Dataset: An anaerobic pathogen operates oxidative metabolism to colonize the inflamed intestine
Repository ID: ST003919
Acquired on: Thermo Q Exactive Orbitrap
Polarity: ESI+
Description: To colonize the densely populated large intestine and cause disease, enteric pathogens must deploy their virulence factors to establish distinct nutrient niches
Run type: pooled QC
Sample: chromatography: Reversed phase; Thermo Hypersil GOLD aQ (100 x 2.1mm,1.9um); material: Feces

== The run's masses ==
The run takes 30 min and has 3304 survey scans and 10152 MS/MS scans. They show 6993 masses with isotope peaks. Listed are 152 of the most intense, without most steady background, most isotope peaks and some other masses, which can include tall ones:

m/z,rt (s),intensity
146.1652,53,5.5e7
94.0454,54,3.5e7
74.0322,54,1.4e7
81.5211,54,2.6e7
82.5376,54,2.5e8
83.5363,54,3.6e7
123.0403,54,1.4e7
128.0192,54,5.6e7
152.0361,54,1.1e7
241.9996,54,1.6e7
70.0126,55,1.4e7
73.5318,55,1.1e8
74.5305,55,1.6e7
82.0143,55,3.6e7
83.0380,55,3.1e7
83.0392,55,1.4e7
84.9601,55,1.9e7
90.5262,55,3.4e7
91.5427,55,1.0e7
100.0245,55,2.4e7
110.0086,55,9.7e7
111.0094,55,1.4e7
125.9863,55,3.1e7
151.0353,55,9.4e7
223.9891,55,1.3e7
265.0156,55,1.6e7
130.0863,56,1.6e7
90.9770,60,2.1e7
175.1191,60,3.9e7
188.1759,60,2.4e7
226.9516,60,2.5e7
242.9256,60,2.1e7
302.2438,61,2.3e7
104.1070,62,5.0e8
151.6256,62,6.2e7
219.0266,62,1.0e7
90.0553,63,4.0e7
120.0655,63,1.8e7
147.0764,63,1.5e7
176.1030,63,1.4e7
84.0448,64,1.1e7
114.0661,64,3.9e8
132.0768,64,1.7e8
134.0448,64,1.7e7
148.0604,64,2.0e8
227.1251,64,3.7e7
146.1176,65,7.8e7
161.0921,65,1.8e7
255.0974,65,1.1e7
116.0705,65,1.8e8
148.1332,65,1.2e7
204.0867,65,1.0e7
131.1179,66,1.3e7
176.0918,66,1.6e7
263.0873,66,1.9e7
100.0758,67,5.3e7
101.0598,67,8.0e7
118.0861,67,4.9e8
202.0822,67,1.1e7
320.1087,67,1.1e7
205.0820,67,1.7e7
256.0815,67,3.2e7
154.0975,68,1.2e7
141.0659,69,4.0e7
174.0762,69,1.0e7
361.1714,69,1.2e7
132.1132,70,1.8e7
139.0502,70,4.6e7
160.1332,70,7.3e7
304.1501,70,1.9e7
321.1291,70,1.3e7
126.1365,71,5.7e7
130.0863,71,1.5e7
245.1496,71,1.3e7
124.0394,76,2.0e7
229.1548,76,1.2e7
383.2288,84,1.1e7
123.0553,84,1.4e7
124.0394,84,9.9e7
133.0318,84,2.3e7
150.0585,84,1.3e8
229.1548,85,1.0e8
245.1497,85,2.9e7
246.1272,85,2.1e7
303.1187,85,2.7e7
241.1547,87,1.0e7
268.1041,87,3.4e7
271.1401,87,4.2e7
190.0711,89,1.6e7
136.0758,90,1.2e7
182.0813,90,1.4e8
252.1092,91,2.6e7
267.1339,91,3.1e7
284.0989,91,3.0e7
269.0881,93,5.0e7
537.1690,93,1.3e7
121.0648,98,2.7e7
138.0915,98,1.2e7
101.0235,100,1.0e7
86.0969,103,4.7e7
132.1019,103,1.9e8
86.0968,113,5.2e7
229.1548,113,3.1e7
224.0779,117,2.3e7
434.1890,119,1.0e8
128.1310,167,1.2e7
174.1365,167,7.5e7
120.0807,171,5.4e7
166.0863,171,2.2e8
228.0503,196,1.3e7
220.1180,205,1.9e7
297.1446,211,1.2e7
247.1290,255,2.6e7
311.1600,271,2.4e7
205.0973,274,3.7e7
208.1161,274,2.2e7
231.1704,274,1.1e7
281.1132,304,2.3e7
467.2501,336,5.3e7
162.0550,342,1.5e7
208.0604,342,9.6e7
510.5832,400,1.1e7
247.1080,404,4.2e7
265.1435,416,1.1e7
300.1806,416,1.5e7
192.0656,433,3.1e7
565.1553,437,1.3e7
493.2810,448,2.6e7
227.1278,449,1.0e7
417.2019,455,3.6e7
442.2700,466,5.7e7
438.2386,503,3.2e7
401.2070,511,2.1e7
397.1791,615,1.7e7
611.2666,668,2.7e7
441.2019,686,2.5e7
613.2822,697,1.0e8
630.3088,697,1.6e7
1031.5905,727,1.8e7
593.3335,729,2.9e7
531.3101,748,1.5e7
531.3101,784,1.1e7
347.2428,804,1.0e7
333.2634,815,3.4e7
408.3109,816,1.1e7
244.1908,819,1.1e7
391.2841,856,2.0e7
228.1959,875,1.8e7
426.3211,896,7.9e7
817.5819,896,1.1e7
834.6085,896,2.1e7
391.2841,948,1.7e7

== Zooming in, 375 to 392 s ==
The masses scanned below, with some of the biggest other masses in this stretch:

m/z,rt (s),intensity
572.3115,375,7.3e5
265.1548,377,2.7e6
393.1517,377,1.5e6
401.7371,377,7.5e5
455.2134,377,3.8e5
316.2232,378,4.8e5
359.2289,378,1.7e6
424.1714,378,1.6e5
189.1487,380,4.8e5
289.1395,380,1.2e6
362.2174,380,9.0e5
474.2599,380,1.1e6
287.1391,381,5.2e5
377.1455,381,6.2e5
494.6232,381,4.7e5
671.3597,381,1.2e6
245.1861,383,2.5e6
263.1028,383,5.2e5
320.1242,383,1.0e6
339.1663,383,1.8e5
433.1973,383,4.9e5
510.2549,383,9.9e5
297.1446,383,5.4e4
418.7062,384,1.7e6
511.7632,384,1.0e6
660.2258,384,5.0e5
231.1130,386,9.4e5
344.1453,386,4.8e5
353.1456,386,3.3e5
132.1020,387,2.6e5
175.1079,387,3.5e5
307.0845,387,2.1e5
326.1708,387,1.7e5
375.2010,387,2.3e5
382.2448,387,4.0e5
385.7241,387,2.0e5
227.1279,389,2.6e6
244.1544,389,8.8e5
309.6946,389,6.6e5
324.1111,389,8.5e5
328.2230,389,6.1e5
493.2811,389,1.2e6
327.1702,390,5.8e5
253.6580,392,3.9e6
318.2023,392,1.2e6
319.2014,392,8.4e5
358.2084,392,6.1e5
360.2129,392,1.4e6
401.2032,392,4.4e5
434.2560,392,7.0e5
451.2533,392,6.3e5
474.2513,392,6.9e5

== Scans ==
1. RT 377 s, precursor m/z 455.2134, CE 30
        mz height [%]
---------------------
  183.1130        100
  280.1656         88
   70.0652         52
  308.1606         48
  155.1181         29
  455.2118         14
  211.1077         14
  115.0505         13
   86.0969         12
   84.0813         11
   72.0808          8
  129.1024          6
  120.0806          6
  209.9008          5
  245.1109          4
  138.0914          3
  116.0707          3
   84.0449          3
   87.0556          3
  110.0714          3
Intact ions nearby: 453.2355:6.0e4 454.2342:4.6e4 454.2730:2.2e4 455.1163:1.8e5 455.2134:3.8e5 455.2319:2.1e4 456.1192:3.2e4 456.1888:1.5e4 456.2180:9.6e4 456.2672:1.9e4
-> Tentative composition C20H31N4O8+. (p = 0.56).
Assigned peaks:
  70.0652 C4H8N+
  72.0808 C4H10N+
  84.0813 C5H10N+
  86.0969 C5H12N+
  115.0505 C4H7N2O2+
  120.0806 C8H10N+
  129.1024 C6H13N2O+
  155.1181 C8H15N2O+
  183.1130 C9H15N2O2+
  211.1077 C10H15N2O3+
  280.1656 C14H22N3O3+
  308.1606 C15H22N3O4+
  455.2118 C20H31N4O8+ precursor

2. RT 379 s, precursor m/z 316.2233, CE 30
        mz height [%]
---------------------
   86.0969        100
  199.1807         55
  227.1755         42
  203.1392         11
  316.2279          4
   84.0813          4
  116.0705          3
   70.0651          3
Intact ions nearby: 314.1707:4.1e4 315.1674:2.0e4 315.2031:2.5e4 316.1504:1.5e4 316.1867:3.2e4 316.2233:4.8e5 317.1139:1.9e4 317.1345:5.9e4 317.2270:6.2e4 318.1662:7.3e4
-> Ion C15H30N3O4+, likely [M+H]+ of C15H29N3O4; structure open. (p = 0.99). Class: Polypeptides.
Possible structures for C15H29N3O4 [M+H]+ (probability):
  0.05 Ile-Ile-Ala, CCC(C)C(N)C(=O)NC(C(=O)NC(C)C(=O)O)C(C)CC
  0.05 Leu-Leu-Ala, CC(C)CC(N)C(=O)NC(CC(C)C)C(=O)NC(C)C(=O)O
  0.05 Ile-Leu-Ala, CCC(C)C(N)C(=O)NC(CC(C)C)C(=O)NC(C)C(=O)O
  0.05 Leu-Ile-Ala, CCC(C)C(NC(=O)C(N)CC(C)C)C(=O)NC(C)C(=O)O
  0.80 none of these
Assigned peaks:
  84.0813 C5H10N+
  86.0969 C5H12N+
  199.1807 C11H23N2O+
  203.1392 C9H19N2O3+
  227.1755 C12H23N2O2+ (C3H7NO2 lost)

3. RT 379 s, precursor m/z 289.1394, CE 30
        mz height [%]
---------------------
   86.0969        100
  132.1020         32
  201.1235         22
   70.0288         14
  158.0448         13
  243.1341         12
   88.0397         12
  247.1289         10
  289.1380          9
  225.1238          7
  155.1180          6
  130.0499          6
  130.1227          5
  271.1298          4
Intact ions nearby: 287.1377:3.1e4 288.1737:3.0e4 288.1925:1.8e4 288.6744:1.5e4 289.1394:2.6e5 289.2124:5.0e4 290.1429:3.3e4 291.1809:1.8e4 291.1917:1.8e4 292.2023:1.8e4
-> Ion C12H21N2O6+, likely [M+H]+ of C12H20N2O6; structure open. (p = 1.00). Class: Carboxylic acids and derivatives.
Assigned peaks:
  70.0288 C3H4NO+
  86.0969 C5H12N+
  88.0397 C3H6NO2+
  130.0499 C5H8NO3+
  130.1227 C7H16NO+
  132.1020 C6H14NO2+
  155.1180 C8H15N2O+
  158.0448 C6H8NO4+
  201.1235 C9H17N2O3+ (C3H4O3 lost)
  225.1238 C11H17N2O3+ (CH2O2 + H2O lost)
  243.1341 C11H19N2O4+ (CH2O2 lost)
  247.1289 C10H19N2O5+ (C2H2O lost)
  271.1298 C12H19N2O5+ (H2O lost)
  289.1380 C12H21N2O6+ precursor

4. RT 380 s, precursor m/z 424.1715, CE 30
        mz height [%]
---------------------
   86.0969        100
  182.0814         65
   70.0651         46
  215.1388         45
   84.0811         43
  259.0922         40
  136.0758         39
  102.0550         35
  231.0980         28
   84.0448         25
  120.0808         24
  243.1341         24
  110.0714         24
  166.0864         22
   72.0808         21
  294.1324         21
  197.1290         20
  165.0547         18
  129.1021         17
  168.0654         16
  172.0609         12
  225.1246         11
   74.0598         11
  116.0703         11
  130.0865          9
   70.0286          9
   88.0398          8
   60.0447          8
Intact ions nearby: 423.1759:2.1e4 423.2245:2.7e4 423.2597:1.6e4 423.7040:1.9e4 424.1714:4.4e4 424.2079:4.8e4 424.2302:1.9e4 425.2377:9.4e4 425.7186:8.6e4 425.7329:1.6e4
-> Tentative composition C19H26N3O8+. (p = 0.81) The spectrum may be mixed.
Assigned peaks:
  60.0447 C2H6NO+
  70.0286 C3H4NO+
  70.0651 C4H8N+
  72.0808 C4H10N+
  74.0598 C3H8NO+
  84.0448 C4H6NO+
  84.0811 C5H10N+
  86.0969 C5H12N+
  88.0398 C3H6NO2+
  102.0550 C4H8NO2+
  110.0714 C5H8N3+
  116.0703 C5H10NO2+
  120.0808 C8H10N+
  129.1021 C6H13N2O+
  130.0865 C6H12NO2+
  136.0758 C8H10NO+
  165.0547 C9H9O3+
  166.0864 C9H12NO2+
  168.0654 C8H10NO3+
  172.0609 C7H10NO4+
  182.0814 C9H12NO3+
  197.1290 C10H17N2O2+
  215.1388 C10H19N2O3+
  231.0980 C9H15N2O5+
  243.1341 C11H19N2O4+
  259.0922 C10H15N2O6+

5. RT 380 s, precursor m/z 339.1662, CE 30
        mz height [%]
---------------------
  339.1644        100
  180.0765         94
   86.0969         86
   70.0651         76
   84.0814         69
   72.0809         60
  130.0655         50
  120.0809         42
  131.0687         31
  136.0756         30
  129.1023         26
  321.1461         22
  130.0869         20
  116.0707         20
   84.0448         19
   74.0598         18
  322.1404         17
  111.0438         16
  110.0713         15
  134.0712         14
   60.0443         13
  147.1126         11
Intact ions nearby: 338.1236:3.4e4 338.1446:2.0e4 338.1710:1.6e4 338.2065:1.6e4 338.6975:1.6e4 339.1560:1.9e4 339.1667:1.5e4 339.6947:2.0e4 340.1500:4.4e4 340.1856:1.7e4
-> Ranked ion formulas (unconfirmed): C15H23N4O5+, score 0.91. The first would be C15H22N4O5 as [M+H]+. If C15H23N4O5+: fragment formulas: 322.1404 C15H20N3O5+, 180.0765 C8H10N3O2+, 147.1126 C6H15N2O2+, 136.0756 C8H10NO+, 134.0712 C7H8N3+, 130.0869 C6H12NO2+, 130.0655 C9H8N+, 129.1023 C6H13N2O+, 120.0809 C8H10N+, 116.0707 C5H10NO2+, 111.0438 C6H7O2+, 110.0713 C5H8N3+, 86.0969 C5H12N+, 84.0814 C5H10N+, 84.0448 C4H6NO+, 74.0598 C3H8NO+, 72.0809 C4H10N+, 70.0651 C4H8N+, 60.0443 C2H6NO+. The spectrum may be mixed.

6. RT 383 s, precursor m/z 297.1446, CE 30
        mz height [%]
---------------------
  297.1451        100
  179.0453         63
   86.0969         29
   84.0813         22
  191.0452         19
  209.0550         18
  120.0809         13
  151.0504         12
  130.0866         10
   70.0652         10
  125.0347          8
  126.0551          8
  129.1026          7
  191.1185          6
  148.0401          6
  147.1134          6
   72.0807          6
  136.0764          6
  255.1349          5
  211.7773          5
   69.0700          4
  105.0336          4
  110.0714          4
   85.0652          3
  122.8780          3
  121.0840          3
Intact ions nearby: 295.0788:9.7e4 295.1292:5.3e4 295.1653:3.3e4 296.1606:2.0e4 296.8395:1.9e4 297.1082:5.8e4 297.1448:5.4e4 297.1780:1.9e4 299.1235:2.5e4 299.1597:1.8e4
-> Tentative composition C14H21N2O5+. (p = 0.67) The spectrum may be mixed.
Assigned peaks:
  69.0700 C5H9+
  70.0652 C4H8N+
  72.0807 C4H10N+
  84.0813 C5H10N+
  85.0652 C5H9O+
  86.0969 C5H12N+
  105.0336 C7H5O+
  120.0809 C8H10N+
  125.0347 C5H5N2O2+
  126.0551 C6H8NO2+
  129.1026 C6H13N2O+
  130.0866 C6H12NO2+
  136.0764 C8H10NO+
  147.1134 C6H15N2O2+
  148.0401 C8H6NO2+
  151.0504 C7H7N2O2+
  179.0453 C8H7N2O3+
  191.1185 C11H15N2O+
  209.0550 C9H9N2O4+ (C5H12O lost)
  255.1349 C12H19N2O4+ (C2H2O lost)
  297.1451 C14H21N2O5+ precursor

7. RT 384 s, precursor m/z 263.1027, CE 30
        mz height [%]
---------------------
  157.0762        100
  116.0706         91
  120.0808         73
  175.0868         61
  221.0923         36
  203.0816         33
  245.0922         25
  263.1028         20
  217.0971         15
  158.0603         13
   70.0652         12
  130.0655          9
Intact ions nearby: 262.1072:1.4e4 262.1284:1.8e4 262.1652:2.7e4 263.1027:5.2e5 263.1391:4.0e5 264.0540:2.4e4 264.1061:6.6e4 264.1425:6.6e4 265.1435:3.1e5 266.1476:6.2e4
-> Ion C13H15N2O4+, likely [M+H]+ of C13H14N2O4; structure open. (p = 0.70).
Possible structures for C13H14N2O4 [M+H]+ (probability):
  0.16 CC(=O)N1C(C(=O)O)CC2(O)c3ccccc3NC12
  0.84 none of these
Assigned peaks:
  70.0652 C4H8N+
  116.0706 C5H10NO2+
  120.0808 C8H10N+
  130.0655 C9H8N+
  157.0762 C10H9N2+
  158.0603 C10H8NO+
  175.0868 C10H11N2O+ (C3H4O3 lost)
  203.0816 C11H11N2O2+ (C2H4O2 lost)
  217.0971 C12H13N2O2+ (CH2O2 lost)
  221.0923 C11H13N2O3+ (C2H2O lost)
  245.0922 C13H13N2O3+ (H2O lost)
  263.1028 C13H15N2O4+ precursor

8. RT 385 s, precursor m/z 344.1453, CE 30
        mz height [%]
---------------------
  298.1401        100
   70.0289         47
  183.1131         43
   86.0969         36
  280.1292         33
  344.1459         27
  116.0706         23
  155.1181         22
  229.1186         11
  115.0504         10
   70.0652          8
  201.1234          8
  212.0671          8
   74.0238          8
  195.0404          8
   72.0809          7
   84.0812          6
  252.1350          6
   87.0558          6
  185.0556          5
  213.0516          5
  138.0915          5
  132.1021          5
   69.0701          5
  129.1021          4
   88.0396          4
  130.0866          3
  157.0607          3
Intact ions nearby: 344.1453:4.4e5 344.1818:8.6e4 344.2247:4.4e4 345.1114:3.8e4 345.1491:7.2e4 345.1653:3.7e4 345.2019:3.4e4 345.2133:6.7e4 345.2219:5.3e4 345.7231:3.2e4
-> Best formula C14H21N3O7 as [M+H]+; not identified further.
Assigned peaks:
  69.0701 C5H9+
  70.0289 C3H4NO+
  70.0652 C4H8N+
  72.0809 C4H10N+
  74.0238 C2H4NO2+
  84.0812 C5H10N+
  86.0969 C5H12N+
  87.0558 C3H7N2O+
  115.0504 C4H7N2O2+
  116.0706 C5H10NO2+
  129.1021 C6H13N2O+
  132.1021 C6H14NO2+
  138.0915 C8H12NO+
  155.1181 C8H15N2O+
  183.1131 C9H15N2O2+
  185.0556 C7H9N2O4+
  195.0404 C8H7N2O4+
  201.1234 C9H17N2O3+
  212.0671 C8H10N3O4+
  213.0516 C8H9N2O5+
  229.1186 C10H17N2O4+
  252.1350 C12H18N3O3+ (C2H4O4 lost)
  280.1292 C13H18N3O4+ (CH2O2 + H2O lost)
  298.1401 C13H20N3O5+ (CH2O2 lost)
  344.1459 C14H22N3O7+ precursor

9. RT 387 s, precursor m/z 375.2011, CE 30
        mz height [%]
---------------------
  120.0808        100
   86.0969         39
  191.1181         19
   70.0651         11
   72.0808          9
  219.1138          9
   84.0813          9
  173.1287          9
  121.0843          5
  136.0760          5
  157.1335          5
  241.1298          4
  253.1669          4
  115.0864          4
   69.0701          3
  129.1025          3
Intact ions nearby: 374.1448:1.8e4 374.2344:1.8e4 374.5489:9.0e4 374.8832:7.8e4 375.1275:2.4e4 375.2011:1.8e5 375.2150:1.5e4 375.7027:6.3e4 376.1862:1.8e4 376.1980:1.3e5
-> By mass alone: 173.1287 C8H17N2O2+, 136.0760 C8H10NO+, 120.0808 C8H10N+, 86.0969 C5H12N+, 84.0813 C5H10N+, 72.0808 C4H10N+, 70.0651 C4H8N+. The spectrum may be mixed.

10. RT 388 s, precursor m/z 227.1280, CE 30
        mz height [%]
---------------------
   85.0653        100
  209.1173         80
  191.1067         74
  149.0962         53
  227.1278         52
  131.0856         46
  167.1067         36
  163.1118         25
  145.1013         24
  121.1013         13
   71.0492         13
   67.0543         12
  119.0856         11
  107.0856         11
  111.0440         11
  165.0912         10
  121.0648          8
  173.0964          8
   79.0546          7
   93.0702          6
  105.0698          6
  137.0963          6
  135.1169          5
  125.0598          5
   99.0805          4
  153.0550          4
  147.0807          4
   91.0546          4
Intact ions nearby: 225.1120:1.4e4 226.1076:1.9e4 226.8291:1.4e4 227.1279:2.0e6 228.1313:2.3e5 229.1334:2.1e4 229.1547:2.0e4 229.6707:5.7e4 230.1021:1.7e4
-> Tentative: 12-hydroxyjasmonic acid (C12H18O4, [M+H]+), C(=CCCO)CC1C(=O)CCC1CC(=O)O, or a close isomer. Compound class: Fatty Acyls.
Assigned peaks:
  67.0543 C5H7+
  71.0492 C4H7O+
  79.0546 C6H7+
  85.0653 C5H9O+
  93.0702 C7H9+
  105.0698 C8H9+
  111.0440 C6H7O2+
  119.0856 C9H11+
  125.0598 C7H9O2+
  131.0856 C10H11+
  137.0963 C9H13O+ (C3H6O3 lost)
  145.1013 C11H13+
  147.0807 C10H11O+
  149.0962 C10H13O+ (C2H6O3 lost)
  163.1118 C11H15O+ (CH2O2 + H2O lost)
  165.0912 C10H13O2+ (C2H6O2 lost)
  167.1067 C10H15O2+ (C2H4O2 lost)
  173.0964 C12H13O+ (3 H2O lost)
  191.1067 C12H15O2+ (2 H2O lost)
  209.1173 C12H17O3+ (H2O lost)
  227.1278 C12H19O4+ precursor

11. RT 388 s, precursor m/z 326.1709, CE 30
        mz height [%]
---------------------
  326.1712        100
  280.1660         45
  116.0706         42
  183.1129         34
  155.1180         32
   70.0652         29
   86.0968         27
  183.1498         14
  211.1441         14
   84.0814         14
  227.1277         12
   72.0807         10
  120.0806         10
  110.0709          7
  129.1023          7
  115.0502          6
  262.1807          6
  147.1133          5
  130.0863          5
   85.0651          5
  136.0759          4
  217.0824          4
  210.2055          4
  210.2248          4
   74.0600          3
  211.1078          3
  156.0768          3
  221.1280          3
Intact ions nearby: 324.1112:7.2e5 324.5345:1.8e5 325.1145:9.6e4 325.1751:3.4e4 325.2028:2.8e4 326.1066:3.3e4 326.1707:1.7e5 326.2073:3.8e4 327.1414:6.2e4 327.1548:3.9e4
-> Tentative composition C15H24N3O5+. Another ion of the same compound would help confirm this. (p = 0.71).
Assigned peaks:
  70.0652 C4H8N+
  72.0807 C4H10N+
  74.0600 C3H8NO+
  84.0814 C5H10N+
  85.0651 C5H9O+
  86.0968 C5H12N+
  110.0709 C5H8N3+
  115.0502 C4H7N2O2+
  116.0706 C5H10NO2+
  120.0806 C8H10N+
  129.1023 C6H13N2O+
  130.0863 C6H12NO2+
  136.0759 C8H10NO+
  147.1133 C6H15N2O2+
  155.1180 C8H15N2O+
  156.0768 C6H10N3O2+
  183.1129 C9H15N2O2+
  183.1498 C10H19N2O+
  211.1078 C10H15N2O3+
  211.1441 C11H19N2O2+
  217.0824 C8H13N2O5+
  221.1280 C12H17N2O2+
  227.1277 C12H19O4+ (C3H5N3O lost)
  280.1660 C14H22N3O3+ (CH2O2 lost)
  326.1712 C15H24N3O5+ precursor

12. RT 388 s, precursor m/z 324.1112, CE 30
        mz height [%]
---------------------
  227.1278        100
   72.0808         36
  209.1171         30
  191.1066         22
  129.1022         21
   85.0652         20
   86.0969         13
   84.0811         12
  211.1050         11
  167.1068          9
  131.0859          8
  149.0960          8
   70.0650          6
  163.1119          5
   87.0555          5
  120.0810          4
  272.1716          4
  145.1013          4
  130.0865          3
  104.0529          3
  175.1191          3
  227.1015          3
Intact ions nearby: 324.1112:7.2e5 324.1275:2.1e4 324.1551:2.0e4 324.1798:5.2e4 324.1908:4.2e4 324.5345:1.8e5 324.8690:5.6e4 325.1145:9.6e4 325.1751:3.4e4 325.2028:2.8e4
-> Composition C12H22NO7S+; not identified further. (p = 0.95).
Assigned peaks:
  85.0652 C5H9O+
  131.0859 C10H11+
  149.0960 C10H13O+
  163.1119 C11H15O+
  167.1068 C10H15O2+
  227.1278 C12H19O4+ (H3NO3S lost)

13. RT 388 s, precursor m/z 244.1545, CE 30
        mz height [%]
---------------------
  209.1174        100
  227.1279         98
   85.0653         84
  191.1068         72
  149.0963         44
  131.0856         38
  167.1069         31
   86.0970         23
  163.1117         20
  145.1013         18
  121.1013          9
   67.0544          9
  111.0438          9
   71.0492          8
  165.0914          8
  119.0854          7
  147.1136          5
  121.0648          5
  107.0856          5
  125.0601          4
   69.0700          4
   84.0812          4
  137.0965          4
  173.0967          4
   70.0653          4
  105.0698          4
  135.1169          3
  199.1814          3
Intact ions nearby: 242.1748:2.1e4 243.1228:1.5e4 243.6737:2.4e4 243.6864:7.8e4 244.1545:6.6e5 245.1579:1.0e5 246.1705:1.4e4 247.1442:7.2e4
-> Appears at about the same time as scan 10, and together they fit one molecule, C12H18O4, as [M+H]+ there and [M+NH4]+ here. That would make the ion C12H22NO4+.
Assigned peaks:
  67.0544 C5H7+
  69.0700 C5H9+
  71.0492 C4H7O+
  85.0653 C5H9O+
  107.0856 C8H11+
  111.0438 C6H7O2+
  119.0854 C9H11+
  121.0648 C8H9O+
  121.1013 C9H13+
  125.0601 C7H9O2+
  131.0856 C10H11+
  137.0965 C9H13O+
  145.1013 C11H13+
  149.0963 C10H13O+
  163.1117 C11H15O+
  165.0914 C10H13O2+
  167.1069 C10H15O2+ (C2H7NO2 lost)
  191.1068 C12H15O2+ (2 H2O + NH3 lost)
  209.1174 C12H17O3+ (H2O + NH3 lost)
  227.1279 C12H19O4+ (NH3 lost)

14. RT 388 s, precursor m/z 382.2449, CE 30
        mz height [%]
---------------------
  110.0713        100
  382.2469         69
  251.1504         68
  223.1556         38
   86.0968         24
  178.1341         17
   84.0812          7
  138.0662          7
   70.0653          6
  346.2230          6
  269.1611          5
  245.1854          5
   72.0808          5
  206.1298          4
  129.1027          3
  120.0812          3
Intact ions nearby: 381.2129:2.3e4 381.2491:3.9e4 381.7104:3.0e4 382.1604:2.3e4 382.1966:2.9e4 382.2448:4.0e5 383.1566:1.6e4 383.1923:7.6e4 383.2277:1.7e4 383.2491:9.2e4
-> Ion C18H32N5O4+, likely [M+H]+ of C18H31N5O4; structure open. (p = 0.96). Class: Polypeptides.
Possible structures for C18H31N5O4 [M+H]+ (probability):
  0.15 CC(C)CC(N)C(=O)NC(Cc1cnc[nH]1)C(=O)NC(CC(C)C)C(=O)O
  0.09 CCC(C)C(NC(=O)C(Cc1cnc[nH]1)NC(=O)C(N)CC(C)C)C(=O)O
  0.05 CCC(C)C(N)C(=O)NC(Cc1cnc[nH]1)C(=O)NC(CC(C)C)C(=O)O
  0.04 CCC(C)C(N)C(=O)NC(Cc1cnc[nH]1)C(=O)NC(C(=O)O)C(C)CC
  0.67 none of these
Assigned peaks:
  70.0653 C4H8N+
  72.0808 C4H10N+
  84.0812 C5H10N+
  86.0968 C5H12N+
  110.0713 C5H8N3+
  138.0662 C6H8N3O+
  178.1341 C10H16N3+
  206.1298 C11H16N3O+
  223.1556 C11H19N4O+
  245.1854 C12H25N2O3+
  251.1504 C12H19N4O2+
  269.1611 C12H21N4O3+
  346.2230 C18H28N5O2+ (2 H2O lost)
  382.2469 C18H32N5O4+ precursor

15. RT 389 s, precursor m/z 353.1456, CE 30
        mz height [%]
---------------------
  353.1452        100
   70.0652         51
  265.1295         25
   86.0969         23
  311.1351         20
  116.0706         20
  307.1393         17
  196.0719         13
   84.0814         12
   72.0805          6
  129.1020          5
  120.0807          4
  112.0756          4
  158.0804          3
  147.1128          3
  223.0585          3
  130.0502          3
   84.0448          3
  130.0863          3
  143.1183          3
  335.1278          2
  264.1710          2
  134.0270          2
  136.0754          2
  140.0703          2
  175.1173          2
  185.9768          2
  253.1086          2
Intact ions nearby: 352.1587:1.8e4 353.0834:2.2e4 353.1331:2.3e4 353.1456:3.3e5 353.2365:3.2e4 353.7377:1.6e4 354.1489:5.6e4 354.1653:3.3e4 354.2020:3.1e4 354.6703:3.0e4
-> Tentative composition C15H21N4O6+. (p = 0.77).
Assigned peaks:
  70.0652 C4H8N+
  72.0805 C4H10N+
  84.0448 C4H6NO+
  84.0814 C5H10N+
  86.0969 C5H12N+
  112.0756 C6H10NO+
  116.0706 C5H10NO2+
  120.0807 C8H10N+
  129.1020 C6H13N2O+
  130.0502 C5H8NO3+
  130.0863 C6H12NO2+
  143.1183 C7H15N2O+
  147.1128 C6H15N2O2+
  158.0804 C7H12NO3+
  196.0719 C8H10N3O3+
  265.1295 C12H17N4O3+ (C3H4O3 lost)
  307.1393 C14H19N4O4+ (CH2O2 lost)
  311.1351 C13H19N4O5+ (C2H2O lost)
  353.1452 C15H21N4O6+ precursor

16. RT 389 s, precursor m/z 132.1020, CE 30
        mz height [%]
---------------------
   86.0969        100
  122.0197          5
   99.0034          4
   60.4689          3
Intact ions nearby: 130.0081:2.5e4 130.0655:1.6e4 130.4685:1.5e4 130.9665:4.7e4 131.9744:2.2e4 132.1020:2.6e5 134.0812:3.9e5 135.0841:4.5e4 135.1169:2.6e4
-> Composition C6H14NO2+; not identified further. (p = 1.00). Class: Carboxylic acids and derivatives. May be an in-source fragment.
Assigned peaks:
  86.0969 C5H12N+ (CH2O2 lost)

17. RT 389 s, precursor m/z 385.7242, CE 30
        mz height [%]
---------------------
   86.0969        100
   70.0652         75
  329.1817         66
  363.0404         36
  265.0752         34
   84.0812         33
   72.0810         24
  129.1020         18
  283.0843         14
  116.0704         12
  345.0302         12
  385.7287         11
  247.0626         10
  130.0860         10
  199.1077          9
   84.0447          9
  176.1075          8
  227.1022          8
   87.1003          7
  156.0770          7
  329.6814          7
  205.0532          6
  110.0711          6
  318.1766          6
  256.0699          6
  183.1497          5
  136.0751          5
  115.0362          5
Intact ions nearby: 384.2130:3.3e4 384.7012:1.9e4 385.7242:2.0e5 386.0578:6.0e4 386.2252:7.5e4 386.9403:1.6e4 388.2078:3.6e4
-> By mass alone: 156.0770 C6H10N3O2+, 130.0860 C6H12NO2+, 129.1020 C6H13N2O+, 116.0704 C5H10NO2+, 110.0711 C5H8N3+, 86.0969 C5H12N+, 84.0812 C5H10N+, 84.0447 C4H6NO+, 72.0810 C4H10N+, 70.0652 C4H8N+.

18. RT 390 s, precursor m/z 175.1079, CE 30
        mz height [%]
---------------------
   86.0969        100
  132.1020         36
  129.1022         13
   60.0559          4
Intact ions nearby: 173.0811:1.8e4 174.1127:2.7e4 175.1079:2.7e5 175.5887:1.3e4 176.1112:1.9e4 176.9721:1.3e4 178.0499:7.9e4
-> Tentatively 2-(carbamoylamino)-3-methylpentanoic acid, CCC(C)C(NC(N)=O)C(=O)O or a related isomer (C7H14N2O3, [M+H]+). (p = 0.51). Class: Carboxylic acids and derivatives.
Possible structures for C7H14N2O3 [M+H]+ (probability):
  0.40 2-(carbamoylamino)-3-methylpentanoic acid, CCC(C)C(NC(N)=O)C(=O)O
  0.04 CC(C)CC(NC(N)=O)C(=O)O
  0.56 none of these
Assigned peaks:
  86.0969 C5H12N+ (C2H3NO3 lost)
  129.1022 C6H13N2O+ (CH2O2 lost)
  132.1020 C6H14NO2+ (HNCO lost)

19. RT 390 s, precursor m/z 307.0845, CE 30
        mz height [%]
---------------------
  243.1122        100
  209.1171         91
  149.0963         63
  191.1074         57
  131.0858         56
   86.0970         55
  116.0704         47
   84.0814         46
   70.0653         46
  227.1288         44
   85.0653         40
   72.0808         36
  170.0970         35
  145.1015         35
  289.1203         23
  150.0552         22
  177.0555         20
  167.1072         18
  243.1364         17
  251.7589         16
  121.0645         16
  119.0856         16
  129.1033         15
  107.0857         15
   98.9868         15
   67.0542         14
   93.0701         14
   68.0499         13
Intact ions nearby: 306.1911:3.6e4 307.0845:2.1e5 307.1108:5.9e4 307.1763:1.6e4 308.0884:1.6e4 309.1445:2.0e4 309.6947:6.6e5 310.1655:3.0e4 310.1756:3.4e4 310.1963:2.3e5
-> Losses from the precursor: SO3 to 227.1288. By mass alone: 170.0970 C12H12N+, 167.1072 C10H15O2+, 149.0963 C10H13O+, 145.1015 C11H13+, 131.0858 C10H11+, 121.0645 C8H9O+, 119.0856 C9H11+, 116.0704 C5H10NO2+, 107.0857 C8H11+, 93.0701 C7H9+, 86.0970 C5H12N+, 85.0653 C5H9O+, 72.0808 C4H10N+, 70.0653 C4H8N+, 68.0499 C4H6N+, 67.0542 C5H7+.

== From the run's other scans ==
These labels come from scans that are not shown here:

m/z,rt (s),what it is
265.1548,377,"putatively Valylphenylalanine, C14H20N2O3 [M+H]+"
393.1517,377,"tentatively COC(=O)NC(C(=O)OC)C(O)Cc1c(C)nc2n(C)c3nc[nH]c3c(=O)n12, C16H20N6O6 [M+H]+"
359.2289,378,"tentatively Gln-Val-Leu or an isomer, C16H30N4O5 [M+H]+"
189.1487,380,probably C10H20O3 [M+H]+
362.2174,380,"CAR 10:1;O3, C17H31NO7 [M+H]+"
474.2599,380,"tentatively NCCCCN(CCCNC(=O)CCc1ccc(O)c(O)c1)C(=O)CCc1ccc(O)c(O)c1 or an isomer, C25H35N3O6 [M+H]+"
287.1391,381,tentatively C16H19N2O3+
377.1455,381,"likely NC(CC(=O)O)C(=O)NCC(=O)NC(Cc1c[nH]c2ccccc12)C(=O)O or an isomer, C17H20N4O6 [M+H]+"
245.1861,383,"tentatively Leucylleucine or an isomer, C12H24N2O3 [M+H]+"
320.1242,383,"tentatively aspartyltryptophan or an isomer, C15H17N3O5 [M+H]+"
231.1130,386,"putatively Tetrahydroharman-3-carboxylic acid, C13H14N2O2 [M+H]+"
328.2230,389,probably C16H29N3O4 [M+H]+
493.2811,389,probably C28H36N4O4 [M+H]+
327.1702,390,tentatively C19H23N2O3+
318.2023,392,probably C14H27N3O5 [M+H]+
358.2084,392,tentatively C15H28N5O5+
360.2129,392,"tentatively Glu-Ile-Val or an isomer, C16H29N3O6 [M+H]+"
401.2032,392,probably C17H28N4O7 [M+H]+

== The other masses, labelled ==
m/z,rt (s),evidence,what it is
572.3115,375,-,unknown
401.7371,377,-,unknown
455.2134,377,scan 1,tentatively C20H31N4O8+
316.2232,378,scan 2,probably C15H29N3O4 [M+H]+
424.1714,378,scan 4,tentatively C19H26N3O8+ (the spectrum may be mixed)
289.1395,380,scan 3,probably C12H20N2O6 [M+H]+
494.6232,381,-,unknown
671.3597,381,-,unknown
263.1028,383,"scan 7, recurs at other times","probably C13H14N2O4 [M+H]+ (perhaps background, or a peak's tail)"
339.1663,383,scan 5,unknown
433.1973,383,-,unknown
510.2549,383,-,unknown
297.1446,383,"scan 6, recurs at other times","tentatively C14H21N2O5+ (the spectrum may be mixed) (perhaps background, or a peak's tail)"
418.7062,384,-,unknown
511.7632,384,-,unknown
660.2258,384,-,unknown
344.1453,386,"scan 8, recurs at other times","probably C14H21N3O7 [M+H]+ (perhaps background, or a peak's tail)"
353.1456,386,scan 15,tentatively C15H21N4O6+
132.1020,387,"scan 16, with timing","C6H14NO2+, probably an in-source fragment of the molecule that gives 175.1079 (tentatively 2-(carbamoylamino)-3-methylpentanoic acid or an isomer)"
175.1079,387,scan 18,"tentatively 2-(carbamoylamino)-3-methylpentanoic acid or an isomer, C7H14N2O3 [M+H]+"
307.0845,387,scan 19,unknown
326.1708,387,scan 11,tentatively C15H24N3O5+
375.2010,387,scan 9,unknown
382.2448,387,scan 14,probably C18H31N5O4 [M+H]+
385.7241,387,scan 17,unknown
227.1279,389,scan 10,"tentatively 12-hydroxyjasmonic acid or an isomer, C12H18O4 [M+H]+"
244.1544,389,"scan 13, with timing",probably [M+NH4]+ of the molecule that gives 227.1279 (tentatively 12-hydroxyjasmonic acid or an isomer)
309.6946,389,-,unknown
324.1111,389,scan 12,C12H22NO7S+
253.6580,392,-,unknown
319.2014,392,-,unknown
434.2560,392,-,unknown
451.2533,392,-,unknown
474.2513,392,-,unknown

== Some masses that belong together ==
- At 387 s, 2 masses probably come from one molecule, tentatively 2-(carbamoylamino)-3-methylpentanoic acid or an isomer (C7H14N2O3): 175.1079 [M+H]+ and 132.1020 fragment.
- At 389 s, 2 masses probably come from one molecule, tentatively 12-hydroxyjasmonic acid or an isomer (C12H18O4): 227.1279 [M+H]+ and 244.1544 [M+NH4]+.